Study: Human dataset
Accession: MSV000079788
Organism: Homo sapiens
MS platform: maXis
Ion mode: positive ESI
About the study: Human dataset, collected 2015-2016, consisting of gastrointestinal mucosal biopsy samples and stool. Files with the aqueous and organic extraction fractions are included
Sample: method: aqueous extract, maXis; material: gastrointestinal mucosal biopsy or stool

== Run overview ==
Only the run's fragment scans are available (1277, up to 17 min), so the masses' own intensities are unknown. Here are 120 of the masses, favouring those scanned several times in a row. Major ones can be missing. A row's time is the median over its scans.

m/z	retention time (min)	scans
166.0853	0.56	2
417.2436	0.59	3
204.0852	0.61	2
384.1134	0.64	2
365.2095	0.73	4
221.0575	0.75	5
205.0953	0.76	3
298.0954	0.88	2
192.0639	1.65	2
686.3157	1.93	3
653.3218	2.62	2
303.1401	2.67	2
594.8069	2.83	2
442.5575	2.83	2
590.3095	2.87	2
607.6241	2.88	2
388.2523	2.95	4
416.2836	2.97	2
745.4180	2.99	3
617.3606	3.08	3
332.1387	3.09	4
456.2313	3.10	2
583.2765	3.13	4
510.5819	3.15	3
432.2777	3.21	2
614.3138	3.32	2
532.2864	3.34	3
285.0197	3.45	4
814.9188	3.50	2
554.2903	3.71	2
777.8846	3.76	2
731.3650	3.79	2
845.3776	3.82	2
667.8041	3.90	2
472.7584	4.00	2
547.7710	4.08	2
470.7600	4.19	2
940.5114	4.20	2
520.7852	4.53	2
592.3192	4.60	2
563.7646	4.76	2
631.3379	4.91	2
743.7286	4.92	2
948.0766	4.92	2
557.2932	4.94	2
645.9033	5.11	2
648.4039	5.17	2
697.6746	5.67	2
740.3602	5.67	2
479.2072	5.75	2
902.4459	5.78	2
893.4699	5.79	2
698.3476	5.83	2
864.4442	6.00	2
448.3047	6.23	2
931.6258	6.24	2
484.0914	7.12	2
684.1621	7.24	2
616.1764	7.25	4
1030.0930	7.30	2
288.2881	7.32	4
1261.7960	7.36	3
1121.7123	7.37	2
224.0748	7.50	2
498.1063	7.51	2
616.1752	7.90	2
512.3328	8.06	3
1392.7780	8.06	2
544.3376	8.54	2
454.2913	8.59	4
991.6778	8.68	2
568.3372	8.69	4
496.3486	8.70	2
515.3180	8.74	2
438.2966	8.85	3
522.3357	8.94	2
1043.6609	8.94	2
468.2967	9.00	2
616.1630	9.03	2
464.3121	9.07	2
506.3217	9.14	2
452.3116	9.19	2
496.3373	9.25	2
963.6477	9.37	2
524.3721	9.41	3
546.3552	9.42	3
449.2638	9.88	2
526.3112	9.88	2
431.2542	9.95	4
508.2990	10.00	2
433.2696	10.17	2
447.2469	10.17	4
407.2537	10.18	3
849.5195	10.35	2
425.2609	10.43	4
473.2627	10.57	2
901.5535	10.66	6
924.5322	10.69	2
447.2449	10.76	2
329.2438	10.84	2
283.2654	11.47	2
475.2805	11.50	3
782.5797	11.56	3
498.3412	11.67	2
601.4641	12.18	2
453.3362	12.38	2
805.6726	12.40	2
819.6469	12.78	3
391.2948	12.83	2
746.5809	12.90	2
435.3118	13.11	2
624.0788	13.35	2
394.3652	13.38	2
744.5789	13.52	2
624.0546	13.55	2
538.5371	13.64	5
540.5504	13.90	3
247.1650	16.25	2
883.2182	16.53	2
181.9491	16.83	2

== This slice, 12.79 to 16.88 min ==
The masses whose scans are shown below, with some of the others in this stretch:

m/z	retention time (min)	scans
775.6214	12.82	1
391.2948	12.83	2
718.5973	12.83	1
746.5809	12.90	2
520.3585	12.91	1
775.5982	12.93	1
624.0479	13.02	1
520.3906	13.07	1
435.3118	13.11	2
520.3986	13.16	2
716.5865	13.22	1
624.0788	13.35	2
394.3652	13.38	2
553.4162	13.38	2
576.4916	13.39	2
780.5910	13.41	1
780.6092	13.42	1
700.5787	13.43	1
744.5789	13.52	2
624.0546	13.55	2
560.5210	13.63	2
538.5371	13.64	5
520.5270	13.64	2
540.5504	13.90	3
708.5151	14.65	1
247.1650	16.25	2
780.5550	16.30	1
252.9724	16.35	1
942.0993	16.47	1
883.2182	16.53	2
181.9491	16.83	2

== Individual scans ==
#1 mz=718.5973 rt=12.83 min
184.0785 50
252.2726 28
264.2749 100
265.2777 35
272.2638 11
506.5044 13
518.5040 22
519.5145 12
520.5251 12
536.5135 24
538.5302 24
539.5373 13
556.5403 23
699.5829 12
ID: Neutral losses: C6H10O5 to 556.5403, C6H12O6 to 538.5302.

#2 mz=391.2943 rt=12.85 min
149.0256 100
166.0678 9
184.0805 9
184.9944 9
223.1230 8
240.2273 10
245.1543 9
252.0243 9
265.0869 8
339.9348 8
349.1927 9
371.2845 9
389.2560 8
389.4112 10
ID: Best ion formula, uncertain: C23H39N2O3+.

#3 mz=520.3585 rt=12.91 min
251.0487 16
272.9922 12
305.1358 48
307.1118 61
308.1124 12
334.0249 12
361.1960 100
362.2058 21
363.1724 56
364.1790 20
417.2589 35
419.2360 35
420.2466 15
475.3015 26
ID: Neutral losses: C2H7N to 475.3015.

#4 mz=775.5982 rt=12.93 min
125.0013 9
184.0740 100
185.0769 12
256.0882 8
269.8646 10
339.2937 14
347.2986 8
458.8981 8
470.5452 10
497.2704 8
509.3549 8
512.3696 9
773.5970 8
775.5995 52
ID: Unassigned.

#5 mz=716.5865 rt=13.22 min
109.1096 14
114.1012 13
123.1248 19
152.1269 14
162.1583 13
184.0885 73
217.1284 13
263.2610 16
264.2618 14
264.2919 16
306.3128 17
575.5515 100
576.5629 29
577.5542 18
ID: Fragments with one fitting formula: 162.1583 C7H20N3O+, 114.1012 C5H12N3+.

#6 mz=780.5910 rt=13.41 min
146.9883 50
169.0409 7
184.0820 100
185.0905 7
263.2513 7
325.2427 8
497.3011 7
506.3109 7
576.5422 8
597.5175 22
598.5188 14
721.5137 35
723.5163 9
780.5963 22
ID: Neutral losses: C3H9N to 721.5137.

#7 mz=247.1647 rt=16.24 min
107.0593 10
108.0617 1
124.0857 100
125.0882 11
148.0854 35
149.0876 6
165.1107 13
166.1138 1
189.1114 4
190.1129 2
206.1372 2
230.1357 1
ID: Best ion formula, uncertain: C12H19N6+.
Annotated peaks:
  189.1114 = C10H13N4+ loss of C2H6N2
  148.0854 = C8H10N3+ loss of C4H9N3
  124.0857 = C6H10N3+ loss of C6H9N3
  107.0593 = C6H7N2+ loss of C6H12N4

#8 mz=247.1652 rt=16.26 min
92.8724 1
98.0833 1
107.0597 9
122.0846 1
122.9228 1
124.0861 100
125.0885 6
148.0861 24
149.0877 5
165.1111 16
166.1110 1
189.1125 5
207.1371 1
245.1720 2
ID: Best ion formula, uncertain: C12H19N6+.
Annotated peaks:
  189.1125 = C10H13N4+ loss of C2H6N2
  148.0861 = C8H10N3+ loss of C4H9N3
  124.0861 = C6H10N3+ loss of C6H9N3
  107.0597 = C6H7N2+ loss of C6H12N4

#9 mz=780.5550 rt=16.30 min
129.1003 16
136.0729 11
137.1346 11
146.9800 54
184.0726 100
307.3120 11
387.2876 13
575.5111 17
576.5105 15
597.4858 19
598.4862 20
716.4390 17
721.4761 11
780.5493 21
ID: Best ion formula, uncertain: C44H79NO8P+.
Annotated peaks:
  780.5493 = C44H79NO8P+ precursor
  721.4761 = C41H70O8P+ loss of C3H9N
  387.2876 = C25H39O3+
  184.0726 = C5H15NO4P+

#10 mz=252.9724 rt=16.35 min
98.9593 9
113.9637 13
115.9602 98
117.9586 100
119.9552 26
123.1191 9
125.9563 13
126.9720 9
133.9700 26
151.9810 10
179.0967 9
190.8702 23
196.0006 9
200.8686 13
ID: Likely inorganic or metal-containing ion. A better scan would help confirm this.

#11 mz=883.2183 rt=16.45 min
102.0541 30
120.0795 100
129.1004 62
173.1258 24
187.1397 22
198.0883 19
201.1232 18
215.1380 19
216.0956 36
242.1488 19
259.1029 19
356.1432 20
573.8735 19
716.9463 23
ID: Fragments with one fitting formula: 102.0541 C4H8NO2+.

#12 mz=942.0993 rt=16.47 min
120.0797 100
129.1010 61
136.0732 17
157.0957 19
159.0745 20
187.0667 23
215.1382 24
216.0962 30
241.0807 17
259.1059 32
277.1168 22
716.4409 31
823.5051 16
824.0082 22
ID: No annotation.

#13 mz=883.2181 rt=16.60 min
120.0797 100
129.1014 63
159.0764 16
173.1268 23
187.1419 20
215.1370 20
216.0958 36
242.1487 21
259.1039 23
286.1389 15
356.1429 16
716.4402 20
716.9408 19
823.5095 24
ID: No confident match or formula.

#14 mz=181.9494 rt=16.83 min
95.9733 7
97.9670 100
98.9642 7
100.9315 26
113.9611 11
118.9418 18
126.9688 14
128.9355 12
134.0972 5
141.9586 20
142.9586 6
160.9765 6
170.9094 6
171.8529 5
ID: Likely inorganic or metal-containing ion.

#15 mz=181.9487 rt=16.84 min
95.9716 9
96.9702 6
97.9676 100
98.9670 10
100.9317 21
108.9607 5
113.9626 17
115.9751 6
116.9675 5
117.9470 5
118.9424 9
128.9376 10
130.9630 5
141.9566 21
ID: Likely inorganic or metal-containing ion.

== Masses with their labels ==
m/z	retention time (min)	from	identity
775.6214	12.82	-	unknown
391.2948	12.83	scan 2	tentatively C23H39N2O3+
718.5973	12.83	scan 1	unknown
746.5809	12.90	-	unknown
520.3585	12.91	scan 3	unknown
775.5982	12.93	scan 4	unknown
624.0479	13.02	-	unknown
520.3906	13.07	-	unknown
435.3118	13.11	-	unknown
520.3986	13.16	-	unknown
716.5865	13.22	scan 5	unknown
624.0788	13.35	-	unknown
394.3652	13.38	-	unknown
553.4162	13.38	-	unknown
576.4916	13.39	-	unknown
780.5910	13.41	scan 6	unknown
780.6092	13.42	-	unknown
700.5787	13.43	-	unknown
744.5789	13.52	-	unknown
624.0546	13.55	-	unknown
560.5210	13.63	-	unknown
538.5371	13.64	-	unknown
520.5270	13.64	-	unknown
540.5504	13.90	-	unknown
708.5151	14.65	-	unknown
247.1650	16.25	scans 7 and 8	tentatively C12H19N6+
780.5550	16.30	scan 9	tentatively C44H79NO8P+
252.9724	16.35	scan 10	probably an inorganic or metal-containing ion
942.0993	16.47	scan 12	unknown
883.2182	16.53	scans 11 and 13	unknown
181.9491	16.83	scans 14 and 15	probably an inorganic or metal-containing ion